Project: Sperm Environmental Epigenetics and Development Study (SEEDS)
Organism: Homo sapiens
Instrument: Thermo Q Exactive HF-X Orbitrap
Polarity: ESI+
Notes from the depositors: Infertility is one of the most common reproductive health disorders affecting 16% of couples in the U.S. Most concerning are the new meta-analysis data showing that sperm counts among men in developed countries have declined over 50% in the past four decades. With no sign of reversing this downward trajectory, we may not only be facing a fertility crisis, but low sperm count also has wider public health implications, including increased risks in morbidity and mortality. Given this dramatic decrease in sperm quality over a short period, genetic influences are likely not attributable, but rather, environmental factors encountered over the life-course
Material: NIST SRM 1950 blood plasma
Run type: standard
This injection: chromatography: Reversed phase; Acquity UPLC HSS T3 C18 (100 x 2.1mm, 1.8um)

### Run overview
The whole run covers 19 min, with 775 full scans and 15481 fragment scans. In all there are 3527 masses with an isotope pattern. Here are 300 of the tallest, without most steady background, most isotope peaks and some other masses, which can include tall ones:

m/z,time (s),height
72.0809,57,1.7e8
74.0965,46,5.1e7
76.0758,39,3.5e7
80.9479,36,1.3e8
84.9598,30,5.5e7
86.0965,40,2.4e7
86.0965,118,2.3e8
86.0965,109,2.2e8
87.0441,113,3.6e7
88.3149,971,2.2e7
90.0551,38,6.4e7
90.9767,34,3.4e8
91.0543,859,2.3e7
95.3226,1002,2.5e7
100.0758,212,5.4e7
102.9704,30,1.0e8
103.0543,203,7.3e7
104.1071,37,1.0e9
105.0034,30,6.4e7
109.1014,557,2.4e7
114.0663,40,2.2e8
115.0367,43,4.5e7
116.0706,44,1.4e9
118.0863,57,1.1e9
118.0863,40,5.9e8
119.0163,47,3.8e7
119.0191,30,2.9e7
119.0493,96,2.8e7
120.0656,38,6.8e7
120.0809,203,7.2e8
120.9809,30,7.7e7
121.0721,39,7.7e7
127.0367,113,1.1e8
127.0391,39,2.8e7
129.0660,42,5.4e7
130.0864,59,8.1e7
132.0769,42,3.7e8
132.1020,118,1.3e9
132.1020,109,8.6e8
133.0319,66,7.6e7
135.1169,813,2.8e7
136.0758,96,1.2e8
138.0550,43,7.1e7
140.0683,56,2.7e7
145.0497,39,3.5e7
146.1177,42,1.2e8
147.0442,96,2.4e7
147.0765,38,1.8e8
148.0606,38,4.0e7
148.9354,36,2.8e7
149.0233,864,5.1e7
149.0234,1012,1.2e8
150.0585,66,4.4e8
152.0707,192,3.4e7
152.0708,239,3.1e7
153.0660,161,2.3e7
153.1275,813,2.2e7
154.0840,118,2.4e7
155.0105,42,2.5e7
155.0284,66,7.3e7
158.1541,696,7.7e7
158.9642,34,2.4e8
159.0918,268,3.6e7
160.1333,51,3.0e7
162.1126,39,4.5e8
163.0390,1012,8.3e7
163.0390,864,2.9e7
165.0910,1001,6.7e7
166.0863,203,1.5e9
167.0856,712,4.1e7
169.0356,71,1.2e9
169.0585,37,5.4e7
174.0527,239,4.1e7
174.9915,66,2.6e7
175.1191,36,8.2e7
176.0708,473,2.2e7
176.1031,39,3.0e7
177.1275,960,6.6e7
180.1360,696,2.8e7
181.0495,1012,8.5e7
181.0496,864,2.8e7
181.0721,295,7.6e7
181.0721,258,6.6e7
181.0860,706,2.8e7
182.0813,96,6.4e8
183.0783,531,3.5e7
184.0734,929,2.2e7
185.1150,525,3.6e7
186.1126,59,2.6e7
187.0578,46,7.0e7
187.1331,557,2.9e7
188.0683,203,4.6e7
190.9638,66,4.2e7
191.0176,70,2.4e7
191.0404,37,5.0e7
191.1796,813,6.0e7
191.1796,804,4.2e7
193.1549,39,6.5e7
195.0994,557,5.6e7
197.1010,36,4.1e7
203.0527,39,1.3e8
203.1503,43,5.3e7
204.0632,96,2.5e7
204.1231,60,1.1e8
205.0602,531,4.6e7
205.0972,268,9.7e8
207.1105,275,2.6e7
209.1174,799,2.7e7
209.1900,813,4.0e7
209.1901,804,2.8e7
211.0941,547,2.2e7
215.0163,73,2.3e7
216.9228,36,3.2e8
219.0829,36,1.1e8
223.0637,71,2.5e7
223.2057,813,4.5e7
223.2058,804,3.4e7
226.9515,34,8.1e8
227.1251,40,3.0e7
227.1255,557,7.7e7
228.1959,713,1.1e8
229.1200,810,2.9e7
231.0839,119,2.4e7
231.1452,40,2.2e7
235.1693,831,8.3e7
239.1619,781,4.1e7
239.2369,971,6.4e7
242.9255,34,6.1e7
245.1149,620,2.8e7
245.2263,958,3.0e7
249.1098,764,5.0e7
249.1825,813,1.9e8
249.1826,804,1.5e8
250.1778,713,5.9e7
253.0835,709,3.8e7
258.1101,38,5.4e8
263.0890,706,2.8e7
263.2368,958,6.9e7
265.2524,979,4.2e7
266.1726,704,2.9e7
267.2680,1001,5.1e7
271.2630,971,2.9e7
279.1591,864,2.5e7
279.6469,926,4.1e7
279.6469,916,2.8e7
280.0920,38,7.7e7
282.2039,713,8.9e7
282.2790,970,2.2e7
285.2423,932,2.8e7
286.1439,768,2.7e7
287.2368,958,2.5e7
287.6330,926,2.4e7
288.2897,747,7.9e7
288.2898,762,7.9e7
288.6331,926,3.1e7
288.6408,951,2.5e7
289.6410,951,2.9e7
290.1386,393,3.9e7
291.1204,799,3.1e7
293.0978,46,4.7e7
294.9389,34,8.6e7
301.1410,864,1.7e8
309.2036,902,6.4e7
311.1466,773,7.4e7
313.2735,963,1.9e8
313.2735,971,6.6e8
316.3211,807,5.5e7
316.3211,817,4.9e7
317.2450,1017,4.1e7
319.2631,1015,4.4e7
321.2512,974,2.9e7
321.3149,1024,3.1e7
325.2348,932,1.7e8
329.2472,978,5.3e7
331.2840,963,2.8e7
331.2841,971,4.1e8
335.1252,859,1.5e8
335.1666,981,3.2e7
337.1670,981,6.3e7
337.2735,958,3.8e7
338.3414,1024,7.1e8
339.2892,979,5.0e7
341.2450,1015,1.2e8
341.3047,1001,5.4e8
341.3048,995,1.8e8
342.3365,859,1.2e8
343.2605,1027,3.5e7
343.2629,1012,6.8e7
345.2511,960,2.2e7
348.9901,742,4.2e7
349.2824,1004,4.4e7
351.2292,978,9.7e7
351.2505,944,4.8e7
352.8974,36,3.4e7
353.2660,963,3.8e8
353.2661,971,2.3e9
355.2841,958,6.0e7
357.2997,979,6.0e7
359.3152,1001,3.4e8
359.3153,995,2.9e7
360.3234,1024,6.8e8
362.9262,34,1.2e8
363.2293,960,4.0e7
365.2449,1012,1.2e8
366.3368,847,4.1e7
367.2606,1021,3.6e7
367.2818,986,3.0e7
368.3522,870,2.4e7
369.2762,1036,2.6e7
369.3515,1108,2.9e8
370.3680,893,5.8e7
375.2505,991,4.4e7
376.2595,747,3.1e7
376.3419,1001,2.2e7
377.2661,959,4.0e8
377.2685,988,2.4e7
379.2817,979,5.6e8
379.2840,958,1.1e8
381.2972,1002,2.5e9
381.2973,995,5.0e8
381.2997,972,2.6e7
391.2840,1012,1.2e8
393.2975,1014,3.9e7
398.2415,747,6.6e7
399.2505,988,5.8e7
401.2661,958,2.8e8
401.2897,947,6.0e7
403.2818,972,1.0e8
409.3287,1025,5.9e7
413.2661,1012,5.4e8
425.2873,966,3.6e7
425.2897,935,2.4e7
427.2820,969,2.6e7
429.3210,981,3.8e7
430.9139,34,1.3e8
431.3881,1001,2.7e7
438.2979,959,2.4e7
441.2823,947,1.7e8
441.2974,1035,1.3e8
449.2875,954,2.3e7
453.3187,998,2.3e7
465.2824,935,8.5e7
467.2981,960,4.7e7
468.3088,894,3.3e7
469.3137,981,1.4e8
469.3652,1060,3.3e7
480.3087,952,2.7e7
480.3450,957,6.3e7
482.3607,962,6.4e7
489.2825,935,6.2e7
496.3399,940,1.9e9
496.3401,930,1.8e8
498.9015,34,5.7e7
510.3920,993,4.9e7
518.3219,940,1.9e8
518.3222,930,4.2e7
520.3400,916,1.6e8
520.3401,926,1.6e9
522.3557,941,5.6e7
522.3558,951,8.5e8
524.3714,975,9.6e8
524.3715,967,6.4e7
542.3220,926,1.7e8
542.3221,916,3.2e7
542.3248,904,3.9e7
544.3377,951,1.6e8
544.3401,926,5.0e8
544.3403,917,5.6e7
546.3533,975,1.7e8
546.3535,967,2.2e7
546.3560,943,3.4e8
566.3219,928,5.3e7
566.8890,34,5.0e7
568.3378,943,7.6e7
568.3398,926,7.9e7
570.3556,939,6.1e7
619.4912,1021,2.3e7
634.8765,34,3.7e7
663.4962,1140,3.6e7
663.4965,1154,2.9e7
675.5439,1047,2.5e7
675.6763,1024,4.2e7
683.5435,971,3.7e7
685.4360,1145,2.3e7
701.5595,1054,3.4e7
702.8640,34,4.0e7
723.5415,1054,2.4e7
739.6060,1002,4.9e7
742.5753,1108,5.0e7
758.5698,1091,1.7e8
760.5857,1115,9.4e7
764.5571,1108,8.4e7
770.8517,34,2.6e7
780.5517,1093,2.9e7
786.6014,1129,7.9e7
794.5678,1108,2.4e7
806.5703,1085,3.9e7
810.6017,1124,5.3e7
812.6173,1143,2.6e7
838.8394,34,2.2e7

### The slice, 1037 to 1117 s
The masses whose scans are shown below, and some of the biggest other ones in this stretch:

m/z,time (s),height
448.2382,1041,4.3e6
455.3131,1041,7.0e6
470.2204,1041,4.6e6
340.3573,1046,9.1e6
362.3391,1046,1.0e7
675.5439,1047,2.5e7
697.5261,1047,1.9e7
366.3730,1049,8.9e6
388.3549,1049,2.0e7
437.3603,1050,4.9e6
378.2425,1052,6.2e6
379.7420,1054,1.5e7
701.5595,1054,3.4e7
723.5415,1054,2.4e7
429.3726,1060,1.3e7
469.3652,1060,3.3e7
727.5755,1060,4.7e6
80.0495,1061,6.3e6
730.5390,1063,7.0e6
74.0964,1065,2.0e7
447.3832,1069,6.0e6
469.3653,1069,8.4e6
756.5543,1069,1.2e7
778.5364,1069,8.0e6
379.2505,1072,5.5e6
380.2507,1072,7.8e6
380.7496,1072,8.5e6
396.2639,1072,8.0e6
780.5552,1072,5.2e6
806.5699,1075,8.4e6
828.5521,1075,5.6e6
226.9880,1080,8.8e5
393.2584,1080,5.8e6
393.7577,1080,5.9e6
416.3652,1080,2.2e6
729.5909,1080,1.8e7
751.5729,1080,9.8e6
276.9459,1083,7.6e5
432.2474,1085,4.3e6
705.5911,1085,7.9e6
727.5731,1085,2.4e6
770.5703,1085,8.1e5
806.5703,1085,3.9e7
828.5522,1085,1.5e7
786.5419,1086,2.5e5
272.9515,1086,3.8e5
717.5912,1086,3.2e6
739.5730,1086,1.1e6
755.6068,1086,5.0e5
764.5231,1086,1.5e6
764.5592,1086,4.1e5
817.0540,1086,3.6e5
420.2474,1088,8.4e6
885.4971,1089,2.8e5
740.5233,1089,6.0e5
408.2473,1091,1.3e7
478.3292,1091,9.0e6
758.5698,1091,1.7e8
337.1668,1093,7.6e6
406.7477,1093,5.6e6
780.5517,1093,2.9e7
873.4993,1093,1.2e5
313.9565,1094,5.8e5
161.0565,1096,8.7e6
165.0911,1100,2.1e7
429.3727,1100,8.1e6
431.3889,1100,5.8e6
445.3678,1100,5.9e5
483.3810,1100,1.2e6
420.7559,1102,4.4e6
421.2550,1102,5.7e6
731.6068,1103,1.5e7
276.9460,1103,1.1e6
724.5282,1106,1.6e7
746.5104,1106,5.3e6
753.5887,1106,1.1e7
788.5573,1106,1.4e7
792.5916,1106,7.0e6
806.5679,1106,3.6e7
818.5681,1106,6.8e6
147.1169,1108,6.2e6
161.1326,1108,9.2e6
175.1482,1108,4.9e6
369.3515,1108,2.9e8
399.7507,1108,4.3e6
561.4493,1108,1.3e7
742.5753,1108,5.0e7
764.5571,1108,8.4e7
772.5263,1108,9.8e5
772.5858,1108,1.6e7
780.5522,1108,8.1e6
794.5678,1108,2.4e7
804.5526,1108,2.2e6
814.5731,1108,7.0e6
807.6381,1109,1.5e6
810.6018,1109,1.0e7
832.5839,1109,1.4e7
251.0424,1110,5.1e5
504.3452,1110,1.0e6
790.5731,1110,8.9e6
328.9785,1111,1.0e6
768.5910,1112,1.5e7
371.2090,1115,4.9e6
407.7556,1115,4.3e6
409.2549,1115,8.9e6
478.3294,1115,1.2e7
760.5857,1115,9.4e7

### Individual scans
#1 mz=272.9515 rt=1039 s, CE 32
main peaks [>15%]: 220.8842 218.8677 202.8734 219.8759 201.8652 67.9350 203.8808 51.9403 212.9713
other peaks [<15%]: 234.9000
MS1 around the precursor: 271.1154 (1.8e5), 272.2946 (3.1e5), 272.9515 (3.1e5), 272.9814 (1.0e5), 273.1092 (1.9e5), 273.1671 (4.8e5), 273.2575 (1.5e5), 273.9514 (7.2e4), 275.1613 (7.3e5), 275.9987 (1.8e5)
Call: Likely inorganic or metal-containing ion. The spectrum may be mixed.

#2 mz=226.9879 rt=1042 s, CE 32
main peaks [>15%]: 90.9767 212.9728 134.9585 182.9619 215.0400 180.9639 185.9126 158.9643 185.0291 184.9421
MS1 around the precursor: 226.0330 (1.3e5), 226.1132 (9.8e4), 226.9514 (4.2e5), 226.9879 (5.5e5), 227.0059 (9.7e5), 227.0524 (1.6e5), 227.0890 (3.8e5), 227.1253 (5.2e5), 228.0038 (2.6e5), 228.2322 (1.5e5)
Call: Likely inorganic or metal-containing ion. The spectrum may be mixed.

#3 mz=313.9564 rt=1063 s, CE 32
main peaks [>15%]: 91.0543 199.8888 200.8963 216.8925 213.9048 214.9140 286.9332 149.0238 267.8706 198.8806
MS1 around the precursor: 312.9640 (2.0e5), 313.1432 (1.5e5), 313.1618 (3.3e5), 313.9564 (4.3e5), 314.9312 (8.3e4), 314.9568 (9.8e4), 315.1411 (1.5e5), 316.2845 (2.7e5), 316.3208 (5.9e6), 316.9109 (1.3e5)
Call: Likely inorganic or metal-containing ion.

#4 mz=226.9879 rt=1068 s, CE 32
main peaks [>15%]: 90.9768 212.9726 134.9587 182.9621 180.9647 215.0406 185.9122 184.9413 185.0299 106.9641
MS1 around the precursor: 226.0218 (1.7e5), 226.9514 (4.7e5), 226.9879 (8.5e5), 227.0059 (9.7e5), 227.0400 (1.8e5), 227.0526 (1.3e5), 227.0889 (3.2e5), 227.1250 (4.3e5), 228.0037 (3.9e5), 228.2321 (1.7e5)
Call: Likely inorganic or metal-containing ion. The spectrum may be mixed.

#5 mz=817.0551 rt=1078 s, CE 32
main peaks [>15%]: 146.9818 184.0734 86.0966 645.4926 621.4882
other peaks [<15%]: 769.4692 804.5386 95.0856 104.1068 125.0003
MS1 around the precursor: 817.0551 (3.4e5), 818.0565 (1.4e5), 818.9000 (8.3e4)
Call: By mass alone: 104.1068 C5H14NO+, 95.0856 C7H11+, 86.0966 C5H12N+.

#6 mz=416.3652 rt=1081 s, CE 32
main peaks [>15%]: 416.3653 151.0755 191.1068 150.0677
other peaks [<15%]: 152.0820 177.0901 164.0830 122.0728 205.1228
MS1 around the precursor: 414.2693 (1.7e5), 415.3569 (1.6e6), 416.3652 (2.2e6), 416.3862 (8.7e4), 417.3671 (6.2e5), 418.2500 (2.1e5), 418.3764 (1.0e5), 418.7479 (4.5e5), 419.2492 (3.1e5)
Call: Candidate ion formulas, none certain: C24H51NO2P+ 0.20. By mass alone: 152.0820 C7H10N3O+, 151.0755 C9H11O2+.

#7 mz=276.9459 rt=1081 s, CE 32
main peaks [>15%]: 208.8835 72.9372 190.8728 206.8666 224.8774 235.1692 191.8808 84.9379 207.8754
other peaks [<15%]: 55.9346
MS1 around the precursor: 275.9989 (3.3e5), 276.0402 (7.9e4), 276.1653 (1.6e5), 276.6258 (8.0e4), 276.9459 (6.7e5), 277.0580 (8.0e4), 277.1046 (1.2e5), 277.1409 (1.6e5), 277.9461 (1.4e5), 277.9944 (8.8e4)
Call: Likely inorganic or metal-containing ion.

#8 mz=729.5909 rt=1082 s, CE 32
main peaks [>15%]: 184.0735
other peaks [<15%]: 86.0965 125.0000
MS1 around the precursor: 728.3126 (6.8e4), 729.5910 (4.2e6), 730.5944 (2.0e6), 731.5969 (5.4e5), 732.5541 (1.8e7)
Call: sphingomyelin; SM 36:2;O2; C41H81N2O6P; [M+H]+.

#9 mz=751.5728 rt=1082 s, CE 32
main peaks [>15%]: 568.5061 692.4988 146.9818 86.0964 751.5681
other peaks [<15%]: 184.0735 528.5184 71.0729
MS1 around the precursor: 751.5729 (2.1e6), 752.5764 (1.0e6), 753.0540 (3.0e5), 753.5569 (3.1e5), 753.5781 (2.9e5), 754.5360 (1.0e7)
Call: Comes out with scan 8, and together they fit one molecule, C41H81N2O6P, as [M+H]+ there and [M+Na]+ here. The ion is then C41H81N2NaO6P+.

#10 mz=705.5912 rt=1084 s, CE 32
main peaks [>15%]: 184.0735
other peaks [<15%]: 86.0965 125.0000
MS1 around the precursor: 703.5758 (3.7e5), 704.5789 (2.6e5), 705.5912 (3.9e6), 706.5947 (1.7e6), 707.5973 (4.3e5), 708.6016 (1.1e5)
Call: sphingomyelin; SM 34:0;O2; C39H81N2O6P; [M+H]+.

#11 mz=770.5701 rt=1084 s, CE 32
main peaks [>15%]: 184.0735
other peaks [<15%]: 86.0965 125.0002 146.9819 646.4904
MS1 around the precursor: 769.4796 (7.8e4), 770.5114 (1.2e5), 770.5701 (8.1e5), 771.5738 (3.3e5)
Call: Likely formula C43H80NO8P ([M+H]+, ion C43H81NO8P+). Class: Glycerophospholipids.

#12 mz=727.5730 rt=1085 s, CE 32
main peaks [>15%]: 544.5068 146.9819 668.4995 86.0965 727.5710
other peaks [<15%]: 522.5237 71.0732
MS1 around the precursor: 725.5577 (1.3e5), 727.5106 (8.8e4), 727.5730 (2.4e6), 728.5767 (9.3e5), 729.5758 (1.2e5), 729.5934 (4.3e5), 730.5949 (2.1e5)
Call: Comes out with scan 10, and the two masses fit one molecule, C39H81N2O6P, as [M+H]+ there and [M+Na]+ here. That would make the ion C39H81N2NaO6P+.

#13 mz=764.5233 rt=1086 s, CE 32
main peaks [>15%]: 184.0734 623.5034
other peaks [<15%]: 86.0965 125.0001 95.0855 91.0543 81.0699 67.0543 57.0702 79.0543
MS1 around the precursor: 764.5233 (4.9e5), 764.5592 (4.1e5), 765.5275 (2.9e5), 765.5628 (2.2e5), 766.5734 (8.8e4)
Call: Ion formula probably C43H75NO8P+. Class: Glycerophospholipids.

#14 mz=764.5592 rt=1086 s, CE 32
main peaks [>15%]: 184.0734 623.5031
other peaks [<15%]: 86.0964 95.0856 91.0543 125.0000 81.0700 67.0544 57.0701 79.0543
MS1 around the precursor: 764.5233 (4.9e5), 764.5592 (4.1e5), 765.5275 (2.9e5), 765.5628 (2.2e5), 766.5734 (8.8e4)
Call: Likely formula C44H78NO7P ([M+H]+, ion C44H79NO7P+). Class: Glycerophospholipids.

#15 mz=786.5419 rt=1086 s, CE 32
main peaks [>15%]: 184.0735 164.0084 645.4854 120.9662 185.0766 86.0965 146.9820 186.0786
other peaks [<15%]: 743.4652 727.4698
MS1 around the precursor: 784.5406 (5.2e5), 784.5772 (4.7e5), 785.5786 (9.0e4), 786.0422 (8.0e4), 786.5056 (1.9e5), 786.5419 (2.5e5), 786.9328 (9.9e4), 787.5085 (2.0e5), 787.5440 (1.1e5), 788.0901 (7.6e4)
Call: Composition C44H78NNaO7P+; not identified further. This ion alone may not settle the call.

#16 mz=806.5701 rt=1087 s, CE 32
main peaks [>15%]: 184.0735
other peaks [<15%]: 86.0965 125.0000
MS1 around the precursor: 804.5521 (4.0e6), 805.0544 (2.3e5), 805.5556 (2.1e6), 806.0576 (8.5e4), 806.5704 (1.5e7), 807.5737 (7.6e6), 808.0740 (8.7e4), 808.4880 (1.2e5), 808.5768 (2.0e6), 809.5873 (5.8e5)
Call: PC 38:6, C46H80NO8P, [M+H]+; phosphatidylcholine by its class-specific fragments.

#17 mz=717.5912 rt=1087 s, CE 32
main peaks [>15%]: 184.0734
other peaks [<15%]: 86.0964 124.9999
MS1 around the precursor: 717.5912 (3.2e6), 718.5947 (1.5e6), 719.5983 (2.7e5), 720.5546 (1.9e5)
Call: Level 3: SM 35:1;O2 | C40H81N2O6P | [M+H]+.

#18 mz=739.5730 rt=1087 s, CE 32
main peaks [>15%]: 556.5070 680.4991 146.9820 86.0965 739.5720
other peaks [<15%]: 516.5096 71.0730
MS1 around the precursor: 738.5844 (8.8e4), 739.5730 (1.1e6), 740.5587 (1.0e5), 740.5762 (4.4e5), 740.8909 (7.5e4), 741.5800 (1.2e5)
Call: Appears at about the same time as scan 17, and the two masses fit one molecule, C40H81N2O6P, as [M+H]+ there and [M+Na]+ here. That would make the ion C40H81N2NaO6P+.

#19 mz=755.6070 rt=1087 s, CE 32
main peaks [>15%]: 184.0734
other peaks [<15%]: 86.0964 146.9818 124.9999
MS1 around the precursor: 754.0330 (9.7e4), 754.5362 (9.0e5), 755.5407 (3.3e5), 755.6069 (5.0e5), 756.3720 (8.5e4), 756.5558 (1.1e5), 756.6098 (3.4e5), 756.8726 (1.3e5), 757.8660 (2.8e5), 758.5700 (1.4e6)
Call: [M+H]+ of SM 38:3;O2, C43H83N2O6P.

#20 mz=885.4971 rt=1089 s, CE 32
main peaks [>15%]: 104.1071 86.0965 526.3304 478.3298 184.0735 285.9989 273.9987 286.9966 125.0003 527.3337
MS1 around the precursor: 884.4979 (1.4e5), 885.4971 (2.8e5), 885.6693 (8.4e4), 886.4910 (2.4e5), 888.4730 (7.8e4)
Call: By mass alone: 104.1071 C5H14NO+, 86.0965 C5H12N+.

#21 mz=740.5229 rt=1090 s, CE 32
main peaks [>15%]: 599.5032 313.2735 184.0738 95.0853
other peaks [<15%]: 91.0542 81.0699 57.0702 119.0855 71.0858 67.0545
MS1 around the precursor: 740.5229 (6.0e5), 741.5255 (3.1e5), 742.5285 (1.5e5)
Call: Composition C41H75NO8P+; not identified further. Class: Glycerophospholipids.

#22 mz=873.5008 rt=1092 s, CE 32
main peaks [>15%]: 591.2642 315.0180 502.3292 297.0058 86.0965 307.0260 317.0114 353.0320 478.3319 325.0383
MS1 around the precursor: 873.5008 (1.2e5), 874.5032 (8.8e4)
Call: By mass alone: 86.0965 C5H12N+.

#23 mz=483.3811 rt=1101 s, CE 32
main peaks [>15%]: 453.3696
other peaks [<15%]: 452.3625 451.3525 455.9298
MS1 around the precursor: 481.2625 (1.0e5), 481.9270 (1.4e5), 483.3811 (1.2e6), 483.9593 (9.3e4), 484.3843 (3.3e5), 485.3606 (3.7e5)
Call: Candidate ion formulas, none certain: C27H51N2O5+ 0.09. Precursor loses CH2O to 453.3696.

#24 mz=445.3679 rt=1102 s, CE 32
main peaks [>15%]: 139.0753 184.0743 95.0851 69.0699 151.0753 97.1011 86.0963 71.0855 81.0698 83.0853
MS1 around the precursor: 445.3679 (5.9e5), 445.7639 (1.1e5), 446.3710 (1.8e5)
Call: By mass alone: 97.1011 C7H13+, 95.0851 C7H11+, 86.0963 C5H12N+, 71.0855 C5H11+, 69.0699 C5H9+.

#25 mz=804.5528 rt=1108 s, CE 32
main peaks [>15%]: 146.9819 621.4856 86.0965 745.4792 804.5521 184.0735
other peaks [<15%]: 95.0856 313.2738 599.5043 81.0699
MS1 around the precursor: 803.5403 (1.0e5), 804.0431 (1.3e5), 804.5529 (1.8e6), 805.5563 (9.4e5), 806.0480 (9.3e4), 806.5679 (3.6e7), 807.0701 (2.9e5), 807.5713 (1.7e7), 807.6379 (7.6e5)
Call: A weak lead: PC 36:4, C44H80NO8P, [M+Na]+.

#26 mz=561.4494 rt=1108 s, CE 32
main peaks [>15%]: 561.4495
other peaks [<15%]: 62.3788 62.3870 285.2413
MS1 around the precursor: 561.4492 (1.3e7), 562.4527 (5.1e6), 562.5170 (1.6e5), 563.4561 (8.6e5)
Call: Ion formula probably C33H62NaO5+. A better scan would help confirm this.

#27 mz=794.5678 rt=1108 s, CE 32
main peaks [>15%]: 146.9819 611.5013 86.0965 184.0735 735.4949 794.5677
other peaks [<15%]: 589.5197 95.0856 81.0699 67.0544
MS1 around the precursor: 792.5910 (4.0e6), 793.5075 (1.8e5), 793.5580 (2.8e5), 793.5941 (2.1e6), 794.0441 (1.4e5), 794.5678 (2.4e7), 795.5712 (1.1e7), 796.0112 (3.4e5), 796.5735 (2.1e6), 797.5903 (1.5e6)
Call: Ion formula probably C43H82NNaO8P+.

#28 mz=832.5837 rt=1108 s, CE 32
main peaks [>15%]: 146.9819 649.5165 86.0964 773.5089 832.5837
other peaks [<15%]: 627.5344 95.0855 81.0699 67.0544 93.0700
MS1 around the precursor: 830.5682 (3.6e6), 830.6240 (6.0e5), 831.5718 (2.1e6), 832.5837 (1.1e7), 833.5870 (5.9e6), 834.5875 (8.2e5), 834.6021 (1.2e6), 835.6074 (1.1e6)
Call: Likely formula C46H84NO8P ([M+Na]+, ion C46H84NNaO8P+). Class: Glycerophospholipids.

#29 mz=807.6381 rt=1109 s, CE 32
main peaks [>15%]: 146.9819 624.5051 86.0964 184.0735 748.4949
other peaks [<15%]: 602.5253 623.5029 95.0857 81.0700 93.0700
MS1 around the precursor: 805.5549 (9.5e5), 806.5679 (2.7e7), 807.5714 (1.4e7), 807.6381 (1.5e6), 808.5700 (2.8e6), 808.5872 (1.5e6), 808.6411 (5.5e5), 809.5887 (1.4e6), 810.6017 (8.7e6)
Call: By mass alone: 95.0857 C7H11+, 93.0700 C7H9+, 86.0964 C5H12N+, 81.0700 C6H9+. The spectrum may be mixed.

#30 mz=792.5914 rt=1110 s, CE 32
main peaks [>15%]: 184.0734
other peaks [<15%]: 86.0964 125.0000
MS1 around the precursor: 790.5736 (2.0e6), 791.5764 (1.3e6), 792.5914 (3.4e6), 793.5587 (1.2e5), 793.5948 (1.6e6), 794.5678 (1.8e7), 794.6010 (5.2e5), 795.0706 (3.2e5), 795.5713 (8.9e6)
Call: Probably PC O-38:6, C46H82NO7P, as [M+H]+.

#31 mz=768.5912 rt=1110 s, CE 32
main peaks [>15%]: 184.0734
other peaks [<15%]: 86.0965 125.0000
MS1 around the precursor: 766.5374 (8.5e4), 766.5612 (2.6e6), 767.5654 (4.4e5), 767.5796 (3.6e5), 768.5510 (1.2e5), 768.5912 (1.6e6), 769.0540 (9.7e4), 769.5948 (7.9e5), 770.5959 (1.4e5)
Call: Level 3: PC O-36:4 | C44H82NO7P | [M+H]+. Only the total of carbons and double bonds is known.

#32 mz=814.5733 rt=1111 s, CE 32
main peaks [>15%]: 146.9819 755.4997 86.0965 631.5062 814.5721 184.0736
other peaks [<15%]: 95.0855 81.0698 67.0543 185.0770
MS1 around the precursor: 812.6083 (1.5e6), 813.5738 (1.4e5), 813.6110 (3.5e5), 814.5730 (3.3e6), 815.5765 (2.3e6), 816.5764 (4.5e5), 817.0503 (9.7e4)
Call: Comes out with scan 30, and the two masses fit one molecule, C46H82NO7P, as [M+H]+ there and [M+Na]+ here. A weak lead: PC O-38:6, C46H82NO7P, [M+Na]+. A better scan would help confirm this.

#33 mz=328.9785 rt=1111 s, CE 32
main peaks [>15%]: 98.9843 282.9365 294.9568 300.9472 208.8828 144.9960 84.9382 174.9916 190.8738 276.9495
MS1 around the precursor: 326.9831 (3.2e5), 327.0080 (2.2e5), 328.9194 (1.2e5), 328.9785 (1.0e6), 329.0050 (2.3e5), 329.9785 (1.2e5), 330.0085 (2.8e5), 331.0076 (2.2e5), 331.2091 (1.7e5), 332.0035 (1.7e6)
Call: Likely inorganic or metal-containing ion.

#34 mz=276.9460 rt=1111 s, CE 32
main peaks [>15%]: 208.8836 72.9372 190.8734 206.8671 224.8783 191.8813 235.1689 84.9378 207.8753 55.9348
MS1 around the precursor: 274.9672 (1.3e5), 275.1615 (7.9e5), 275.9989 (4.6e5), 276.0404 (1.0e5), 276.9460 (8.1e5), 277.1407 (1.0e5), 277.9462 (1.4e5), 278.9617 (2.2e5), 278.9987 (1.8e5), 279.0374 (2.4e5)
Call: Likely inorganic or metal-containing ion.

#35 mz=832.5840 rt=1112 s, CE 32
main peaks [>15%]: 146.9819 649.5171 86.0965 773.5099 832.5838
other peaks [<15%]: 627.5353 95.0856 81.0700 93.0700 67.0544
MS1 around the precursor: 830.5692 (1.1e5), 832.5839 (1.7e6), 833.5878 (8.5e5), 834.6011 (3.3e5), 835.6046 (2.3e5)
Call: Likely formula C46H84NO8P ([M+Na]+, ion C46H84NNaO8P+). Class: Glycerophospholipids.

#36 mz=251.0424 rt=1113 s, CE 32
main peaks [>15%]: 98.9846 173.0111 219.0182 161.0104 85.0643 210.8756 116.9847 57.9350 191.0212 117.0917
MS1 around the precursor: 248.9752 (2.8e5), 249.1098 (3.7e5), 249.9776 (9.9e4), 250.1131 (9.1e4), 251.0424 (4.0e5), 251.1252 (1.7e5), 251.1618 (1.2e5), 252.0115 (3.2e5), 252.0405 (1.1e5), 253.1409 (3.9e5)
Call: Precursor loses C2H4O2 to 191.0212.

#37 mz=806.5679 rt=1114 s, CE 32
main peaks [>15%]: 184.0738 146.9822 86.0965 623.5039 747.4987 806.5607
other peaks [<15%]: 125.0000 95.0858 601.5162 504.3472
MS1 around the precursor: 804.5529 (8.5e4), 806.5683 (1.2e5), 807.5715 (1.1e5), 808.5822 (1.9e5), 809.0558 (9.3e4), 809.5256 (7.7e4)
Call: Ion formula probably C44H82NNaO8P+. Class: Glycerophospholipids. A better scan would help confirm this.

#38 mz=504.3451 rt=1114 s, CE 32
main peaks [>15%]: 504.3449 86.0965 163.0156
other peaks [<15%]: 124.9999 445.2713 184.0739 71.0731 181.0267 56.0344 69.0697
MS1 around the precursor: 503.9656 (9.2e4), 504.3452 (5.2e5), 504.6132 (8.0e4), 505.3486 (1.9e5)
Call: Ion formula probably C26H51NO6P+. Class: Glycerophospholipids.

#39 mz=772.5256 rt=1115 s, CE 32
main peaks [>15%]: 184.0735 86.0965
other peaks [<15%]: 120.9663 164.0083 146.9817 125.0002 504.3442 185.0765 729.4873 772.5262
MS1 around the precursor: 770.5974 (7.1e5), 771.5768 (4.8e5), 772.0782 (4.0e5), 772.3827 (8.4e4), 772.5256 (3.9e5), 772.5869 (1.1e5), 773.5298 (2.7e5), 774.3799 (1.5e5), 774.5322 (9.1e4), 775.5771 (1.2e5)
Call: Ion formula probably C43H76NNaO7P+. A better scan would help confirm this. The spectrum may be mixed.

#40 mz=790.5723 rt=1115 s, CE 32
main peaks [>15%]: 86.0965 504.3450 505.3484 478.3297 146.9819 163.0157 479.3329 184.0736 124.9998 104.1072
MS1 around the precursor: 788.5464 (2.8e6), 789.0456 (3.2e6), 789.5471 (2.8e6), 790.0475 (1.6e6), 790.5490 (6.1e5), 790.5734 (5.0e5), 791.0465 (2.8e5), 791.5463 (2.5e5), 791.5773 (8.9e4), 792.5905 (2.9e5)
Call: Comes out with scan 31, and the two masses fit one molecule, C44H82NO7P, as [M+H]+ there and [M+Na]+ here. So this ion is probably C44H82NNaO7P+.

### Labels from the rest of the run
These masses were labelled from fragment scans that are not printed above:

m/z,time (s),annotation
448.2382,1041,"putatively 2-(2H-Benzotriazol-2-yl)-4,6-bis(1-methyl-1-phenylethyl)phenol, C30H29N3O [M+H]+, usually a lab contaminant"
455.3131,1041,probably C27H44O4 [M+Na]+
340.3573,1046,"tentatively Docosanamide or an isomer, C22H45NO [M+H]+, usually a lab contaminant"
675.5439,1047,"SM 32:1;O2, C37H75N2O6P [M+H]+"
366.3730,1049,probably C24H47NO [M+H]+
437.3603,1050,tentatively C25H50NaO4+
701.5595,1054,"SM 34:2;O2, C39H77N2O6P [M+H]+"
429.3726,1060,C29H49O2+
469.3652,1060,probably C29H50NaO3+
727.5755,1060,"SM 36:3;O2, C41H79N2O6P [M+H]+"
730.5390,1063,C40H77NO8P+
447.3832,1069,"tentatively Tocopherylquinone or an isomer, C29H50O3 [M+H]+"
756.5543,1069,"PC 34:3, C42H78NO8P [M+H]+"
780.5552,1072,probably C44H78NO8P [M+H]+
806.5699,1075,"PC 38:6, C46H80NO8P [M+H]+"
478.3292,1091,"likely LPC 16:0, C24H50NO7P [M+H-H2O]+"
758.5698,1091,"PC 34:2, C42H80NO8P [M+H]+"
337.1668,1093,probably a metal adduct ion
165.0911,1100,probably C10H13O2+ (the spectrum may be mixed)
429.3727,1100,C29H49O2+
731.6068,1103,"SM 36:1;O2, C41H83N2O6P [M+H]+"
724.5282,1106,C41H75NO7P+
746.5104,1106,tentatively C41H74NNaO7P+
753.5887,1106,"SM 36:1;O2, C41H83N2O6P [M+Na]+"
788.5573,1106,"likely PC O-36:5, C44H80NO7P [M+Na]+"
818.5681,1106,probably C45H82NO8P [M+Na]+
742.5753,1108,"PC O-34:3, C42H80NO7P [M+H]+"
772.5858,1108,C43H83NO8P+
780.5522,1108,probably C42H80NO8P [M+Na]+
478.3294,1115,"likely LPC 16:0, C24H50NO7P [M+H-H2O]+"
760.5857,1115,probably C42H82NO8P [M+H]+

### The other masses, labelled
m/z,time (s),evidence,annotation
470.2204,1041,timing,"probably [M+Na]+ of the molecule that gives 448.2382 (C30H29N3O), usually a lab contaminant"
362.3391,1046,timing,"probably [M+Na]+ of the molecule that gives 340.3573 (tentatively Docosanamide or an isomer), usually a lab contaminant"
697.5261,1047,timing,probably [M+Na]+ of the molecule that gives 675.5439 (SM 32:1;O2)
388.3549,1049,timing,probably [M+Na]+ of the molecule that gives 366.3730 (C24H47NO)
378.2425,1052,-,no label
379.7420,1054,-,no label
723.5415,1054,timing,probably [M+Na]+ of the molecule that gives 701.5595 (SM 34:2;O2)
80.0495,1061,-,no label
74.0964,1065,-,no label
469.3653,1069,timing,probably [M+Na]+ of the molecule that gives 447.3832 (tentatively Tocopherylquinone or an isomer)
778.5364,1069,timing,probably [M+Na]+ of the molecule that gives 756.5543 (PC 34:3)
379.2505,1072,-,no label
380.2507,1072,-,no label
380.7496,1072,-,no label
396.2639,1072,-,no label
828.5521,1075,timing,probably [M+Na]+ of the molecule that gives 806.5699 (PC 38:6)
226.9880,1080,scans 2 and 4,probably an inorganic or metal-containing ion
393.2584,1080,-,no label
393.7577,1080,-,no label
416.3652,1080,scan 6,no label
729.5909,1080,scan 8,"SM 36:2;O2, C41H81N2O6P [M+H]+"
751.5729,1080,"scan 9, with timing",probably [M+Na]+ of the molecule that gives 729.5909 (SM 36:2;O2)
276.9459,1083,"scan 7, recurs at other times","probably an inorganic or metal-containing ion (perhaps background, or a peak's tail)"
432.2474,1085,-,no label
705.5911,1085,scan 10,"SM 34:0;O2, C39H81N2O6P [M+H]+"
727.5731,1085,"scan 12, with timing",probably [M+Na]+ of the molecule that gives 705.5911 (SM 34:0;O2)
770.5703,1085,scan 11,probably C43H80NO8P [M+H]+
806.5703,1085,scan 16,"PC 38:6, C46H80NO8P [M+H]+"
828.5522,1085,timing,probably [M+Na]+ of the molecule that gives 806.5703 (PC 38:6)
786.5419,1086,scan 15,probably C44H78NNaO7P+
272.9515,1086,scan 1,probably an inorganic or metal-containing ion
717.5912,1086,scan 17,"SM 35:1;O2, C40H81N2O6P [M+H]+"
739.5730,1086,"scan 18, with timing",probably [M+Na]+ of the molecule that gives 717.5912 (SM 35:1;O2)
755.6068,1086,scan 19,"SM 38:3;O2, C43H83N2O6P [M+H]+"
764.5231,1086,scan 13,tentatively C43H75NO8P+
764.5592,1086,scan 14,probably C44H78NO7P [M+H]+
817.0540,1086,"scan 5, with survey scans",probably an isotope peak of 816.5526
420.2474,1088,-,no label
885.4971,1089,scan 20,no label
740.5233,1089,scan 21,C41H75NO8P+
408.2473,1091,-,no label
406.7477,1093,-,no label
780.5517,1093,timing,probably [M+Na]+ of the molecule that gives 758.5698 (PC 34:2)
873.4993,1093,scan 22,no label
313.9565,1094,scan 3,probably an inorganic or metal-containing ion
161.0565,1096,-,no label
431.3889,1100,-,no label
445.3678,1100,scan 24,no label
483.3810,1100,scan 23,no label
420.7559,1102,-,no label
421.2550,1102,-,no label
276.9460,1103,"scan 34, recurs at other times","probably an inorganic or metal-containing ion (perhaps background, or a peak's tail)"
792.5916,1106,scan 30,"likely PC O-38:6, C46H82NO7P [M+H]+"
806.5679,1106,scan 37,tentatively C44H82NNaO8P+
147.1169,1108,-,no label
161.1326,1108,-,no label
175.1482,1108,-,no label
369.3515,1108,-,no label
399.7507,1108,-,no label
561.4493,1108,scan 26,tentatively C33H62NaO5+
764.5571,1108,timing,probably [M+Na]+ of the molecule that gives 742.5753 (PC O-34:3)
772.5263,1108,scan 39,tentatively C43H76NNaO7P+ (the spectrum may be mixed)
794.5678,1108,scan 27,tentatively C43H82NNaO8P+
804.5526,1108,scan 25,"tentatively PC 36:4, C44H80NO8P [M+Na]+"
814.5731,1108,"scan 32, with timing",probably [M+Na]+ of the molecule that gives 792.5916 (likely PC O-38:6)
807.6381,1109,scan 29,no label
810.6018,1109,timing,probably [M+H]+ of the molecule that gives 832.5839 (C46H84NO8P)
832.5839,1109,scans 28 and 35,probably C46H84NO8P [M+Na]+
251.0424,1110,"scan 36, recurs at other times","no label (perhaps background, or a peak's tail)"
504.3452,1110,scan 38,tentatively C26H51NO6P+
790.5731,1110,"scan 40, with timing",probably [M+Na]+ of the molecule that gives 768.5910 (PC O-36:4)
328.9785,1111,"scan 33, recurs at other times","probably an inorganic or metal-containing ion (perhaps background, or a peak's tail)"
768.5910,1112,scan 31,"PC O-36:4, C44H82NO7P [M+H]+"
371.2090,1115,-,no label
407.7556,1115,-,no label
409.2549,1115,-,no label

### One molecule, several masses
- At 1041 s, 2 masses probably come from one molecule, putatively 2-(2H-Benzotriazol-2-yl)-4,6-bis(1-methyl-1-phenylethyl)phenol (C30H29N3O), usually a lab contaminant: 448.2382 [M+H]+ and 470.2204 [M+Na]+.
- At 1046 s, 2 masses probably come from one molecule, tentatively Docosanamide or an isomer (C22H45NO), usually a lab contaminant: 340.3573 [M+H]+ and 362.3391 [M+Na]+.
- At 1047 s, 2 masses probably come from one molecule, SM 32:1;O2 (C37H75N2O6P): 675.5439 [M+H]+ and 697.5261 [M+Na]+.
- At 1049 s, 2 masses probably come from one molecule, C24H47NO: 366.3730 [M+H]+ and 388.3549 [M+Na]+.
- At 1054 s, 2 masses probably come from one molecule, SM 34:2;O2 (C39H77N2O6P): 701.5595 [M+H]+ and 723.5415 [M+Na]+.
- At 1069 s, 2 masses probably come from one molecule, PC 34:3 (C42H78NO8P): 756.5543 [M+H]+ and 778.5364 [M+Na]+.
- At 1069 s, 2 masses probably come from one molecule, tentatively Tocopherylquinone or an isomer (C29H50O3): 447.3832 [M+H]+ and 469.3653 [M+Na]+.
- At 1075 s, 2 masses probably come from one molecule, PC 38:6 (C46H80NO8P): 806.5699 [M+H]+ and 828.5521 [M+Na]+.
- At 1080 s, 2 masses probably come from one molecule, SM 36:2;O2 (C41H81N2O6P): 729.5909 [M+H]+ and 751.5729 [M+Na]+.
- At 1085 s, 2 masses probably come from one molecule, PC 38:6 (C46H80NO8P): 806.5703 [M+H]+ and 828.5522 [M+Na]+.
- At 1085 s, 2 masses probably come from one molecule, SM 34:0;O2 (C39H81N2O6P): 705.5911 [M+H]+ and 727.5731 [M+Na]+.
- At 1086 s, 2 masses probably come from one molecule, SM 35:1;O2 (C40H81N2O6P): 717.5912 [M+H]+ and 739.5730 [M+Na]+.
- At 1091 s, 2 masses probably come from one molecule, PC 34:2 (C42H80NO8P): 758.5698 [M+H]+ and 780.5517 [M+Na]+.
- At 1106 s, 2 masses probably come from one molecule, likely PC O-38:6 (C46H82NO7P): 792.5916 [M+H]+ and 814.5731 [M+Na]+.
- At 1108 s, 2 masses probably come from one molecule, PC O-34:3 (C42H80NO7P): 742.5753 [M+H]+ and 764.5571 [M+Na]+.
- At 1109 s, 2 masses probably come from one molecule, C46H84NO8P: 832.5839 [M+Na]+ and 810.6018 [M+H]+.
- At 1112 s, 2 masses probably come from one molecule, PC O-36:4 (C44H82NO7P): 768.5910 [M+H]+ and 790.5731 [M+Na]+.